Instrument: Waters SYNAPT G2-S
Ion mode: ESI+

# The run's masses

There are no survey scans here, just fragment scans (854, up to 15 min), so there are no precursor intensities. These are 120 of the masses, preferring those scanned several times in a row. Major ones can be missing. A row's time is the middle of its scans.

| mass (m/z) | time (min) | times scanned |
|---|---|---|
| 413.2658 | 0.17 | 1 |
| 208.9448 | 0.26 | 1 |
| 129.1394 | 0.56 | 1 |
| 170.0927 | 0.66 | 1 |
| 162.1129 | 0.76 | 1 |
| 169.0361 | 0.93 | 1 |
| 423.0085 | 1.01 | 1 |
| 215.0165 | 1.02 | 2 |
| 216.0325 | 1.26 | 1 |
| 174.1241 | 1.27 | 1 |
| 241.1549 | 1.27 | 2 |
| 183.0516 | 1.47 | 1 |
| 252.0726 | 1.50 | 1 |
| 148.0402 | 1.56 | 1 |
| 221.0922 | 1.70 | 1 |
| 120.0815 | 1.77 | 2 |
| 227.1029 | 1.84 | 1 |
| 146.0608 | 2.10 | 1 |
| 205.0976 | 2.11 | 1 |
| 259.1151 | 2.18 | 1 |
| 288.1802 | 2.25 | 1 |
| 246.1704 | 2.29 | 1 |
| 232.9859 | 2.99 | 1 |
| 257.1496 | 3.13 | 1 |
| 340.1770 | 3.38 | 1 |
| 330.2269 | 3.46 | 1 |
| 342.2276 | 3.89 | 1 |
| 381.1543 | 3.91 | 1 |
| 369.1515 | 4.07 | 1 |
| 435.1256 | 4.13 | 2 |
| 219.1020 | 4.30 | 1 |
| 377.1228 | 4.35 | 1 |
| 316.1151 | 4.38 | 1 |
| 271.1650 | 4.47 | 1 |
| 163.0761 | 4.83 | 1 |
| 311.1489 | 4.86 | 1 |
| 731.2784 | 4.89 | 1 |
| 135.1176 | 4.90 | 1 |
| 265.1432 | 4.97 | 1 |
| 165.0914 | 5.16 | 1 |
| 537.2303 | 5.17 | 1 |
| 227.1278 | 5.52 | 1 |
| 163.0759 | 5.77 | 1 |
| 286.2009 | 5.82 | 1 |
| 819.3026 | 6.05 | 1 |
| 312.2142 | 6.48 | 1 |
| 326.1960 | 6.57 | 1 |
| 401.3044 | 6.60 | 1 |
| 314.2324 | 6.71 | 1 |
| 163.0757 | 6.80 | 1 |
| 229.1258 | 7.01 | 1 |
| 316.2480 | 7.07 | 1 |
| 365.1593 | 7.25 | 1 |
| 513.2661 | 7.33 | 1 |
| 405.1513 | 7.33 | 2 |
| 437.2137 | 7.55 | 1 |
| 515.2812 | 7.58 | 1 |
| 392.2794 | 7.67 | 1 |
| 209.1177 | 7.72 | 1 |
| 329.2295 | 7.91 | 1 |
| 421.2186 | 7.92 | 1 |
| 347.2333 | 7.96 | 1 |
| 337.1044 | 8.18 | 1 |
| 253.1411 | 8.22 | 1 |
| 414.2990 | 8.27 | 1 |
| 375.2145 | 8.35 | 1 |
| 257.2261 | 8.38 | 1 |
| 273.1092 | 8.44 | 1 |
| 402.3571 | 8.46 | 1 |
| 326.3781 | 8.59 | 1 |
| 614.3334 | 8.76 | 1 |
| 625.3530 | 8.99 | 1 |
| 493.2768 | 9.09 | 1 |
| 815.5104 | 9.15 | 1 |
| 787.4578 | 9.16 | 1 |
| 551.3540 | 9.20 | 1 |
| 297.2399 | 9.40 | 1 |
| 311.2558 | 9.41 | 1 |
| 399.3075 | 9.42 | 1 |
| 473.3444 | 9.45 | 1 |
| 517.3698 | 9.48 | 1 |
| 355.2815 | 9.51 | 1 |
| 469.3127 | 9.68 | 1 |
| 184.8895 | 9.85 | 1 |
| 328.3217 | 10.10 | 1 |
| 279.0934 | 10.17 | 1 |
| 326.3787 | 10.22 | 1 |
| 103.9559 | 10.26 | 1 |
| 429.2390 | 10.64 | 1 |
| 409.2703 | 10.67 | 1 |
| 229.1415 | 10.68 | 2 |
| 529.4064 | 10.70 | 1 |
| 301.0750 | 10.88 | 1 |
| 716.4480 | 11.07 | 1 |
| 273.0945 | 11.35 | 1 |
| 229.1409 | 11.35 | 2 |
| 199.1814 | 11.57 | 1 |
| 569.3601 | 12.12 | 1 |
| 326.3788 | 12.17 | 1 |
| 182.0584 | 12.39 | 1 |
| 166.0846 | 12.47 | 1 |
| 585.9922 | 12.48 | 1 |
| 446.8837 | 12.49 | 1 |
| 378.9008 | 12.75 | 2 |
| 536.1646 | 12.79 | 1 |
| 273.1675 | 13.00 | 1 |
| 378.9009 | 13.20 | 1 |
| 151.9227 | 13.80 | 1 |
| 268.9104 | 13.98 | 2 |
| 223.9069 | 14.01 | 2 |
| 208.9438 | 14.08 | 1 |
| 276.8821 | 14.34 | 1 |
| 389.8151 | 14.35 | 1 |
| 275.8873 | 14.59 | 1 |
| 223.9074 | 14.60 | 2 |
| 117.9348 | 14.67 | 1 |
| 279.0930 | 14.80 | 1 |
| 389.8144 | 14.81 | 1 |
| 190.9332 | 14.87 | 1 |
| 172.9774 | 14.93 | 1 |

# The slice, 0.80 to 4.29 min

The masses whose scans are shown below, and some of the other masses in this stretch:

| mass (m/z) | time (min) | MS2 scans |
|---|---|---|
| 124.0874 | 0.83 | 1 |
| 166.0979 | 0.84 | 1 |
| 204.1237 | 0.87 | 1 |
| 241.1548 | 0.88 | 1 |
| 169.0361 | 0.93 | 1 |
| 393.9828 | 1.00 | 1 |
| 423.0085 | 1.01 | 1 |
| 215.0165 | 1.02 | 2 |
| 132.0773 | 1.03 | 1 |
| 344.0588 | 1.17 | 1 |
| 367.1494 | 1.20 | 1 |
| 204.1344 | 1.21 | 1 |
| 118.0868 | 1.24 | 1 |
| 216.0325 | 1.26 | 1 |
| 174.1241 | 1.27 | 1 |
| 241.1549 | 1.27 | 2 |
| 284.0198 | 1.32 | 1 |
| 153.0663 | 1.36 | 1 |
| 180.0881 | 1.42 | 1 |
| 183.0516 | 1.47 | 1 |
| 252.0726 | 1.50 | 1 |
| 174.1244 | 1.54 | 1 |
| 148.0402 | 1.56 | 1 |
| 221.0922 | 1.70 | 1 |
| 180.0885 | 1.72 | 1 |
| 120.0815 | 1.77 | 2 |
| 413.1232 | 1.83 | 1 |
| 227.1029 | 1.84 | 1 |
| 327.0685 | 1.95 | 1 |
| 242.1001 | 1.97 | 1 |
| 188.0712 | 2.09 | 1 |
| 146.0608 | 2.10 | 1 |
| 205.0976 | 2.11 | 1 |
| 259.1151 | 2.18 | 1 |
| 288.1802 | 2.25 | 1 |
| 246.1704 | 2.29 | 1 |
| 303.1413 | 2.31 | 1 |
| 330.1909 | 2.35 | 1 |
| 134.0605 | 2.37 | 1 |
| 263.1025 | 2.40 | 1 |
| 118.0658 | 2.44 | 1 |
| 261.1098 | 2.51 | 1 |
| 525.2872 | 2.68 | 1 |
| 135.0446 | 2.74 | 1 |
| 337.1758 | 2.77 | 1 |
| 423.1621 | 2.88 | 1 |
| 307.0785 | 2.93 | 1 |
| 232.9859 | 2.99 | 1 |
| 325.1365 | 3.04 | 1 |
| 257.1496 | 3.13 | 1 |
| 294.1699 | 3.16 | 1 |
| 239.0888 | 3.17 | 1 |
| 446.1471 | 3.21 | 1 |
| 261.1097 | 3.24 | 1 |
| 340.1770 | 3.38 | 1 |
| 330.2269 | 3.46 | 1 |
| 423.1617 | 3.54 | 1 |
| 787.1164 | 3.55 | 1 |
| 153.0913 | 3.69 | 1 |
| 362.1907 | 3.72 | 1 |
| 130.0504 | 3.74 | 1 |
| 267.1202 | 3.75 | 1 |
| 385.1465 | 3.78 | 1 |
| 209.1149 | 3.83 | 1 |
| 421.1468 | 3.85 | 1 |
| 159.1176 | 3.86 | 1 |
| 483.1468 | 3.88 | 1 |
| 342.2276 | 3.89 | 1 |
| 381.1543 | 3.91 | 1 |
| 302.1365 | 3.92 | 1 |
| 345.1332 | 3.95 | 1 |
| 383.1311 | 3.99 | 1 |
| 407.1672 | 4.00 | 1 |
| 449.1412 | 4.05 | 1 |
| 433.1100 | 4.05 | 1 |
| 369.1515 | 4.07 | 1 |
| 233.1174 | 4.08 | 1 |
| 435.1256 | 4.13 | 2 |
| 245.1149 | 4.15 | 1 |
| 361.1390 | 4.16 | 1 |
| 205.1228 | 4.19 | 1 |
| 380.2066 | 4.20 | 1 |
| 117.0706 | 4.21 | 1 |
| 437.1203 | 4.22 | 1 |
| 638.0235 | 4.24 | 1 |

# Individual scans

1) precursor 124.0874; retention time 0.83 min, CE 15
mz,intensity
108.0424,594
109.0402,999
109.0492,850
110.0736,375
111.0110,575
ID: Ion formula probably C6H10N3+. Possibly formed in the source. Much of the strong signal is not assigned to this ion.

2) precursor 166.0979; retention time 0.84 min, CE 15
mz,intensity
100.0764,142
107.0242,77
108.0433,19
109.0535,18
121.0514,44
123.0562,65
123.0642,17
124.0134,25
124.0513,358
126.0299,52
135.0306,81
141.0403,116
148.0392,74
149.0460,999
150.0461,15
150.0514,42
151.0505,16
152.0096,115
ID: Reads as siloxane background ion.

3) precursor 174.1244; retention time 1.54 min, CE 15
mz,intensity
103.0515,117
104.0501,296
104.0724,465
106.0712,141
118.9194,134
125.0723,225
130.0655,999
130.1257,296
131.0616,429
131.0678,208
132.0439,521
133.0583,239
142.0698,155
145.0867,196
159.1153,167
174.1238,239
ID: No annotation.

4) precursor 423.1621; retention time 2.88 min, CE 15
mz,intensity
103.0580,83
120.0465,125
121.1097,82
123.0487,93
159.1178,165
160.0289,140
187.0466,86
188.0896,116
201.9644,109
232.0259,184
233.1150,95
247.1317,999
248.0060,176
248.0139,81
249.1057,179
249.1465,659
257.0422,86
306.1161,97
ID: Mass differences fit C6H8O6 to 247.1317. Small ions: 159.1178 C12H15+. Formula candidates: C20H25F2N4O2S+ 0.29.

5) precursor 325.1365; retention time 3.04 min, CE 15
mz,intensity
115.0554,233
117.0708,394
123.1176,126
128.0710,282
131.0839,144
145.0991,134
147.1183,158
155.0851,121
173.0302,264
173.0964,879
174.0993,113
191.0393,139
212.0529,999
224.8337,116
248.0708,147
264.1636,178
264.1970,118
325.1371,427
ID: Ion formula probably C13H22N2NaO6+. This ion alone may not settle the call.
Peak assignments: 115.0554 C9H7+; 117.0708 C9H9+; 123.1176 C9H15+; 128.0710 C6H10NO2+; 147.1183 C11H15+; 155.0851 C12H11+; 173.0964 C12H13O+; 212.0529 C7H11NNaO5+; 325.1371 C13H22N2NaO6+ (precursor)

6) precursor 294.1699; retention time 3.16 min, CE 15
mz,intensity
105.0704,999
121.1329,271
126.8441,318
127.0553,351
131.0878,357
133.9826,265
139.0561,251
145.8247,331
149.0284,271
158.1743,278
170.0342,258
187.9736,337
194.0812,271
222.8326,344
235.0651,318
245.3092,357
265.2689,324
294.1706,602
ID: Small ions: 105.0704 C8H9+.

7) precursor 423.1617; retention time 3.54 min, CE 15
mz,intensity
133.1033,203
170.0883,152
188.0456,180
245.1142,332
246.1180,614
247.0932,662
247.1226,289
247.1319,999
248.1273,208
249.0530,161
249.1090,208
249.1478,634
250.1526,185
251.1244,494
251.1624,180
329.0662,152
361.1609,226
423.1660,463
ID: Mass differences fit C6H8O6 to 247.1319.

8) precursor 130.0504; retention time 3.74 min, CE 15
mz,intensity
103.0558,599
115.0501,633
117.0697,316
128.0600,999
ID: Ion formula probably C5H8NO3+. A better scan would help confirm this. Much of the strong signal is not assigned to this ion.

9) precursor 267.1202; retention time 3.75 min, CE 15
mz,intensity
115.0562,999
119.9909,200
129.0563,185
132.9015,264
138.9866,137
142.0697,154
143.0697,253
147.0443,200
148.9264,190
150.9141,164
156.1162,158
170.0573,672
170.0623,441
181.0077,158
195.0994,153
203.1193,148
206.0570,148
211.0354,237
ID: Composition C14H19O5+; not identified further. A better scan would help confirm this. Much of the strong signal is not assigned to this ion.

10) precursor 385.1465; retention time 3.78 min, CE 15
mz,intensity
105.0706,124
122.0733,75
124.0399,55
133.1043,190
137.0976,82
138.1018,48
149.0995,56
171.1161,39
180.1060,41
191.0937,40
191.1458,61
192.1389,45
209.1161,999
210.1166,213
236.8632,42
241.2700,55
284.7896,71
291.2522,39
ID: Ion formula probably C16H26NaO9+.
Peak assignments: 105.0706 C8H9+; 137.0976 C9H13O+; 209.1161 C10H18NaO3+

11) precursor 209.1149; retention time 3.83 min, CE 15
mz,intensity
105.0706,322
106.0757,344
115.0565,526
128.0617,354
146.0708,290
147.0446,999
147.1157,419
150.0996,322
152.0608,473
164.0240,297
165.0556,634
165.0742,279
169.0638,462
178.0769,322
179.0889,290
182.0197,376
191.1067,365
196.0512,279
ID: No annotation.

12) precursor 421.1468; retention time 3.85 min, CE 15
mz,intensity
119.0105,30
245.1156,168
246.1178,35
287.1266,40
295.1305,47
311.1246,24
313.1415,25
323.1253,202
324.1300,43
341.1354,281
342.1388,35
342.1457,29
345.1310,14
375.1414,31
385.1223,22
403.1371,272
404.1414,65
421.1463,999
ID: Ion C19H26NaO9+, likely [M+Na]+ of C19H26O9; structure open.
Peak assignments: 119.0105 C5H4NaO2+; 245.1156 C13H18NaO3+; 295.1305 C17H20NaO3+; 311.1246 C17H20NaO4+; 313.1415 C17H22NaO4+; 341.1354 C18H22NaO5+ (loss of CH4O4); 375.1414 C18H24NaO7+ (loss of CH2O2); 403.1371 C19H24NaO8+ (loss of H2O); 421.1463 C19H26NaO9+ (precursor)

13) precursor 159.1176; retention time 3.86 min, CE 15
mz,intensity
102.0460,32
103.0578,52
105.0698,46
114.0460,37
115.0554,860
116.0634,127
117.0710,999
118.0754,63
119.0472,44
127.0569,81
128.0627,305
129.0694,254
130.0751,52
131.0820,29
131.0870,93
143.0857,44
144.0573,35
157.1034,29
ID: Composition C12H15+; not identified further.
Peak assignments: 105.0698 C8H9+ (loss of C4H6); 115.0554 C9H7+ (loss of C3H8); 117.0710 C9H9+ (loss of C3H6); 129.0694 C10H9+ (loss of C2H6); 131.0870 C10H11+ (loss of C2H4); 143.0857 C11H11+ (loss of CH4)

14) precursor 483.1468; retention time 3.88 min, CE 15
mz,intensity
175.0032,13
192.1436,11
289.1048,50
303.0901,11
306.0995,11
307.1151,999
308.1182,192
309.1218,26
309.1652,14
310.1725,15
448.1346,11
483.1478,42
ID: Ion formula probably C20H28NaO12+.
Peak assignments: 307.1151 C14H20NaO6+; 483.1478 C20H28NaO12+ (precursor)

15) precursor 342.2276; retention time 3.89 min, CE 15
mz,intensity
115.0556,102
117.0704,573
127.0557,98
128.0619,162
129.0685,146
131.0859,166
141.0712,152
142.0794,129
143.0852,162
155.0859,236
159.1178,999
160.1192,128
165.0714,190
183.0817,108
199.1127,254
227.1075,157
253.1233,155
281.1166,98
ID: Ion formula probably C18H32NO5+. A better scan would help confirm this.
Peak assignments: 115.0556 C9H7+; 117.0704 C9H9+; 127.0557 C10H7+; 131.0859 C10H11+; 141.0712 C11H9+; 143.0852 C11H11+; 155.0859 C12H11+; 159.1178 C12H15+; 165.0714 C13H9+; 183.0817 C13H11O+

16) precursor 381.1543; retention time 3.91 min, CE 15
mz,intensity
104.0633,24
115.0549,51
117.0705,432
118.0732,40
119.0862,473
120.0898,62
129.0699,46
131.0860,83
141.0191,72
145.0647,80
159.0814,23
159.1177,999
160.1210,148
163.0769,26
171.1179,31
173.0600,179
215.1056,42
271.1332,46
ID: Ion C19H25O8+, likely [M+H]+ of C19H24O8; structure open.
Peak assignments: 115.0549 C9H7+; 117.0705 C9H9+; 119.0862 C9H11+; 129.0699 C10H9+; 131.0860 C10H11+; 141.0191 C6H5O4+; 145.0647 C10H9O+; 159.1177 C12H15+; 173.0600 C11H9O2+; 215.1056 C14H15O2+; 271.1332 C17H19O3+

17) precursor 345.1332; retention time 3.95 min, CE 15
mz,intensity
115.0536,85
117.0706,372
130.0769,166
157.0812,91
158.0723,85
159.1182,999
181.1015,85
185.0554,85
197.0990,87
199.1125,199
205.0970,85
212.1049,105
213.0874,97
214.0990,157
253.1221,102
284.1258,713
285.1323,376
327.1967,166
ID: Composition C19H21O6+; not identified further. This ion alone may not settle the call.
Peak assignments: 115.0536 C9H7+; 117.0706 C9H9+; 159.1182 C12H15+; 181.1015 C14H13+; 199.1125 C14H15O+; 253.1221 C17H17O2+ (loss of C2H4O4)

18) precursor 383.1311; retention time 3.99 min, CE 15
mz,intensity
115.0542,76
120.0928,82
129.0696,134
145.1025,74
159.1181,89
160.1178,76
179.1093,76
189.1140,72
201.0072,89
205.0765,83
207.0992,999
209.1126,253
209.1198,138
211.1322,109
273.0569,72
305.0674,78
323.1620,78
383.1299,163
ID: Ion C16H24NaO9+, likely [M+Na]+ of C16H24O9; structure open. A better scan would help confirm this.
Peak assignments: 115.0542 C9H7+; 129.0696 C10H9+; 145.1025 C11H13+; 159.1181 C12H15+; 189.1140 C9H17O4+; 207.0992 C10H16NaO3+; 273.0569 C9H14NaO8+; 383.1299 C16H24NaO9+ (precursor)

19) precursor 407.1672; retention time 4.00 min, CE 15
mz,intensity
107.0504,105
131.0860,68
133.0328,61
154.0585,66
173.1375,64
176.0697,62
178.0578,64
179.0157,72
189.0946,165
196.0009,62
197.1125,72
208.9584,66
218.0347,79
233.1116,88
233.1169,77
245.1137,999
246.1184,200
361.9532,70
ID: Mass differences fit C6H10O5 to 245.1137. Small ions: 131.0860 C10H11+, 107.0504 C7H7O+.

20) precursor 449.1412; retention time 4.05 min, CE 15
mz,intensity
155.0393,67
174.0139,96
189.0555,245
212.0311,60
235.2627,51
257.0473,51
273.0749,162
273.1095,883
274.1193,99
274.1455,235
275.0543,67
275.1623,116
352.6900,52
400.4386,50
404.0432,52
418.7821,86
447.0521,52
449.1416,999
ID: Ion C20H26NaO10+, likely [M+Na]+ of C20H26O10; structure open. A better scan would help confirm this.
Peak assignments: 189.0555 C11H9O3+; 273.1095 C14H18NaO4+; 449.1416 C20H26NaO10+ (precursor)

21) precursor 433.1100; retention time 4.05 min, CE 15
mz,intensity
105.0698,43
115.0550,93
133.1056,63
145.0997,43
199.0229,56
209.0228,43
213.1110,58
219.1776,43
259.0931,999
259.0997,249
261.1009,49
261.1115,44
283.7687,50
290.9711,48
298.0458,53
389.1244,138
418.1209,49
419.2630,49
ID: Small ions: 115.0550 C9H7+. Formula candidates: C15H22N4O9P+ 0.19.

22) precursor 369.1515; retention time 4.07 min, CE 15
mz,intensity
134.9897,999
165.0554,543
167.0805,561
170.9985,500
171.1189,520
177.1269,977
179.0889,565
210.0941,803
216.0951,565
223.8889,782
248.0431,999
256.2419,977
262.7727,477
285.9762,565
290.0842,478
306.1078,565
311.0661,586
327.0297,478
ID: Ion formula probably C16H26NaO8+. A better scan would help confirm this. Much of the strong signal is not assigned to this ion.

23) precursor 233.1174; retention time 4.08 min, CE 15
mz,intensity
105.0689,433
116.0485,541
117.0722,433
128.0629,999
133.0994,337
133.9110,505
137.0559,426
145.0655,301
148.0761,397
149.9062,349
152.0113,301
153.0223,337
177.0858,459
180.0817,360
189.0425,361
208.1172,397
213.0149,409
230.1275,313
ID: Ion formula probably C14H17O3+. Much of the strong signal is not assigned to this ion.

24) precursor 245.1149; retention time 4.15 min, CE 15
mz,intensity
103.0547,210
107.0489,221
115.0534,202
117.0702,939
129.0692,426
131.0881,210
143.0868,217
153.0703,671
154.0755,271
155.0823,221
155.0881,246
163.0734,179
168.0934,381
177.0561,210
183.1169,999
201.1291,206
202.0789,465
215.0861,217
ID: Ion formula probably C13H18NaO3+. This ion alone may not settle the call.
Peak assignments: 103.0547 C8H7+; 107.0489 C7H7O+; 115.0534 C9H7+; 117.0702 C9H9+; 129.0692 C10H9+; 143.0868 C11H11+; 153.0703 C12H9+; 163.0734 C8H12NaO2+ (loss of C5H6O)

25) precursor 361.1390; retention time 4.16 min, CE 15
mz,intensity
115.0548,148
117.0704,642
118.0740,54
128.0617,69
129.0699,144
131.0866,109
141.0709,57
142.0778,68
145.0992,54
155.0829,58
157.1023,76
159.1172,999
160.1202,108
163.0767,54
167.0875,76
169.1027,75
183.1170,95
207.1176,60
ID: Ion C18H21N2O6+, likely [M+H]+ of C18H20N2O6; structure open. A better scan would help confirm this.
Peak assignments: 115.0548 C9H7+; 117.0704 C9H9+; 129.0699 C10H9+; 131.0866 C10H11+; 141.0709 C11H9+; 155.0829 C7H11N2O2+; 157.1023 C12H13+; 159.1172 C12H15+; 163.0767 C10H11O2+; 169.1027 C13H13+; 183.1170 C14H15+; 207.1176 C16H15+

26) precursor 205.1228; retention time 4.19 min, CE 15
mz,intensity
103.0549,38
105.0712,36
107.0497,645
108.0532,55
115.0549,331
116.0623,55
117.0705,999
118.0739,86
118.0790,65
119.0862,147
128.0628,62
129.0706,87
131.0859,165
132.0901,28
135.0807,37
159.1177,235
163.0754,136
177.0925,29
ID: Composition C13H17O2+; not identified further.
Peak assignments: 107.0497 C7H7O+ (loss of C6H10O); 115.0549 C9H7+ (loss of C4H10O2); 117.0705 C9H9+ (loss of C4H8O2); 119.0862 C9H11+ (loss of C4H6O2); 129.0706 C10H9+ (loss of C3H8O2); 131.0859 C10H11+ (loss of C3H6O2); 159.1177 C12H15+ (loss of CH2O2); 163.0754 C10H11O2+ (loss of C3H6)

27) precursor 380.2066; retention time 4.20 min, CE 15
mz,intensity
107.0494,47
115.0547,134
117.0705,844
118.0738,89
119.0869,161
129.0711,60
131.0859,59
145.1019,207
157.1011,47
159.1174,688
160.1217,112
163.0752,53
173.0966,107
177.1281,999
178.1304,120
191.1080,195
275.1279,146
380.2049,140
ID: Ion formula probably C20H30NO6+.
Peak assignments: 107.0494 C7H7O+; 115.0547 C9H7+; 117.0705 C9H9+; 119.0869 C9H11+; 129.0711 C10H9+; 131.0859 C10H11+; 145.1019 C11H13+; 157.1011 C12H13+; 159.1174 C12H15+; 163.0752 C10H11O2+; 173.0966 C12H13O+; 177.1281 C12H17O+; 191.1080 C12H15O2+; 275.1279 C16H19O4+; 380.2049 C20H30NO6+ (precursor)

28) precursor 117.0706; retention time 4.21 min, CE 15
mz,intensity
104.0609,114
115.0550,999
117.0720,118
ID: Ion formula probably C9H9+. Possibly formed in the source.

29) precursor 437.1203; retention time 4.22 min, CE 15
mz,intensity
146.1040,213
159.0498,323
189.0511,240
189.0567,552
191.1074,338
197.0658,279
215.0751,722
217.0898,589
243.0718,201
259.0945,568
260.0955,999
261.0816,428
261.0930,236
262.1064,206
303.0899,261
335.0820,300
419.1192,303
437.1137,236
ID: Ion C19H26KO9+, likely [M+K]+ of C19H26O9; structure open. This ion alone may not settle the call.
Peak assignments: 189.0511 C6H14KO4+; 191.1074 C12H15O2+; 197.0658 C6H13O7+; 215.0751 C6H15O8+; 243.0718 C7H15O9+; 261.0930 C18H13O2+

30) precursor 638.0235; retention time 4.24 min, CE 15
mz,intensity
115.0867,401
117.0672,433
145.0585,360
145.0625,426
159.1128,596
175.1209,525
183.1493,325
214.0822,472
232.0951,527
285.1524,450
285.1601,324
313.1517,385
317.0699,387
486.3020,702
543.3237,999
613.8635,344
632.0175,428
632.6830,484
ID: Small ions: 115.0867 C5H11N2O+. The spectrum may be mixed.

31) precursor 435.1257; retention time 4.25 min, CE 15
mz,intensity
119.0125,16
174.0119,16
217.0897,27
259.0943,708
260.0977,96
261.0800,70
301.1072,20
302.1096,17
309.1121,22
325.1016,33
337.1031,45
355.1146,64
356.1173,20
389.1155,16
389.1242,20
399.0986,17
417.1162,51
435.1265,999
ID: Ion C19H24NaO10+, likely [M+Na]+ of C19H24O10; structure open. A better scan would help confirm this.
Peak assignments: 259.0943 C13H16NaO4+; 261.0800 C7H17O10+; 355.1146 C18H20NaO6+ (loss of CH4O4); 417.1162 C19H22NaO9+ (loss of H2O); 435.1265 C19H24NaO10+ (precursor)

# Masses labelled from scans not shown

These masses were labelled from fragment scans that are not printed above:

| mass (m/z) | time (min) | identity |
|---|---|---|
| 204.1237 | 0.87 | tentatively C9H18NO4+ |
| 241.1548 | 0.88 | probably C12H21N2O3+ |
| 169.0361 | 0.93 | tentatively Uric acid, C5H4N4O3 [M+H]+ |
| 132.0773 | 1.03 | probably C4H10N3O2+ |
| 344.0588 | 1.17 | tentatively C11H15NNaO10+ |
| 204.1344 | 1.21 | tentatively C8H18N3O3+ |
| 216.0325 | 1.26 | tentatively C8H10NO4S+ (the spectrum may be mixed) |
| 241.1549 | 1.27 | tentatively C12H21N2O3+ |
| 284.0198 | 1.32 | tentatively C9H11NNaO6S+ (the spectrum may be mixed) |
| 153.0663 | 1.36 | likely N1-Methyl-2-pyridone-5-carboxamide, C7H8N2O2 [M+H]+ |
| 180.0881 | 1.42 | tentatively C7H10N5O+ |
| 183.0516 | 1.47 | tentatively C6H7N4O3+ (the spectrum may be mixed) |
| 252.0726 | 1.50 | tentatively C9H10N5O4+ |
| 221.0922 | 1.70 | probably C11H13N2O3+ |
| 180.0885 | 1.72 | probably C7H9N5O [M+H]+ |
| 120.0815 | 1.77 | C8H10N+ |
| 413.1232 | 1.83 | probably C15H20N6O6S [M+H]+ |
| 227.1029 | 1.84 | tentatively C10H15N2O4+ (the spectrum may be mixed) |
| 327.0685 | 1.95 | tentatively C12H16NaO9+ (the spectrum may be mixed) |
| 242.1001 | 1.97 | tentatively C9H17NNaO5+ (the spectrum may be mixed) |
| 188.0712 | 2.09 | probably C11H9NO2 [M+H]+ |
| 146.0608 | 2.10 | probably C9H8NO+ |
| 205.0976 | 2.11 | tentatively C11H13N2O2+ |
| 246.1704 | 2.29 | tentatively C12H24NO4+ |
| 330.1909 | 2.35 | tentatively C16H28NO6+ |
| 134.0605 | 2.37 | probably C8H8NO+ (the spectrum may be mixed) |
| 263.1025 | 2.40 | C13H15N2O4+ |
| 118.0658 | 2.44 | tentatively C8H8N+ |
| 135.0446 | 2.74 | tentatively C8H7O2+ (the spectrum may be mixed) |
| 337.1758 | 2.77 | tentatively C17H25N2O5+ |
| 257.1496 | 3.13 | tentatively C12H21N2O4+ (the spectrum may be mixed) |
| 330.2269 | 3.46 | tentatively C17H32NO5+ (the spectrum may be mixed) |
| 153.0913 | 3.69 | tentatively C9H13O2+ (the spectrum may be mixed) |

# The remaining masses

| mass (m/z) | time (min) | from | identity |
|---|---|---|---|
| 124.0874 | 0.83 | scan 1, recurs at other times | tentatively C6H10N3+ (the spectrum may be mixed) (perhaps background, or a peak's tail) |
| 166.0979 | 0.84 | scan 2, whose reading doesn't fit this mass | unassigned |
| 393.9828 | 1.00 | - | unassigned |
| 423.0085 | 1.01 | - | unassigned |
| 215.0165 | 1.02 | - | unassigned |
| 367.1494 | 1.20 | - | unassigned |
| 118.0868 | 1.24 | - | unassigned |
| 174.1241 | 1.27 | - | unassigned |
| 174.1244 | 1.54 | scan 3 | unassigned |
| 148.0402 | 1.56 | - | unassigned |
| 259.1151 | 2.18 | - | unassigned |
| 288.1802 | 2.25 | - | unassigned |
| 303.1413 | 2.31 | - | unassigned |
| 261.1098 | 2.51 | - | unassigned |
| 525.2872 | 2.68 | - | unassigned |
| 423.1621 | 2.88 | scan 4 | unassigned |
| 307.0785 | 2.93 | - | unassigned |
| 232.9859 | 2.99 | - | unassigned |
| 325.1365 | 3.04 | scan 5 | tentatively C13H22N2NaO6+ |
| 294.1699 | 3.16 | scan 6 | unassigned |
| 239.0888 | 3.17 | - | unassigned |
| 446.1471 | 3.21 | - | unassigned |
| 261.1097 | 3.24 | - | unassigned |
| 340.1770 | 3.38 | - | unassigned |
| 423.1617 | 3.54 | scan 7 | unassigned |
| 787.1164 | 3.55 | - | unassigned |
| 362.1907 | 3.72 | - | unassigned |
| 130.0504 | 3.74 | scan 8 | tentatively C5H8NO3+ (the spectrum may be mixed) |
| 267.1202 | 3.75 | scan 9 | probably C14H19O5+ (the spectrum may be mixed) |
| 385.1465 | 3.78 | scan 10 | tentatively C16H26NaO9+ |
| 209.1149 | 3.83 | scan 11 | unassigned |
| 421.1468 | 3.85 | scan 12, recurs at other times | probably C19H26O9 [M+Na]+ (perhaps background, or a peak's tail) |
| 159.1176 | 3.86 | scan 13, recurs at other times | C12H15+ (perhaps background, or a peak's tail) |
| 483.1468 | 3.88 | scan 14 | tentatively C20H28NaO12+ |
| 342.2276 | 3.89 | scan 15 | tentatively C18H32NO5+ |
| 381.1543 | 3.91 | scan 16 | probably C19H24O8 [M+H]+ |
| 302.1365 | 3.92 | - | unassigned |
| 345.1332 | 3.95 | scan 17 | probably C19H21O6+ |
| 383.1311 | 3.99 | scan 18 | probably C16H24O9 [M+Na]+ |
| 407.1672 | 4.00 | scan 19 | unassigned |
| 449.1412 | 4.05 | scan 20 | probably C20H26O10 [M+Na]+ |
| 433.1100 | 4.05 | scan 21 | unassigned |
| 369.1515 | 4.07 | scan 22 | tentatively C16H26NaO8+ (the spectrum may be mixed) |
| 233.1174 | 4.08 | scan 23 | tentatively C14H17O3+ (the spectrum may be mixed) |
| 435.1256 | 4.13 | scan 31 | probably C19H24O10 [M+Na]+ |
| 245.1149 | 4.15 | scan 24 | tentatively C13H18NaO3+ |
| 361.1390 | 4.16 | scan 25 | probably C18H20N2O6 [M+H]+ |
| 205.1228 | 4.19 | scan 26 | C13H17O2+ |
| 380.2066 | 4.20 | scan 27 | tentatively C20H30NO6+ |
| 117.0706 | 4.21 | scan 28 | tentatively C9H9+ |
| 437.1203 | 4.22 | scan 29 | probably C19H26O9 [M+K]+ |
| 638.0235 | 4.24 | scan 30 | unassigned |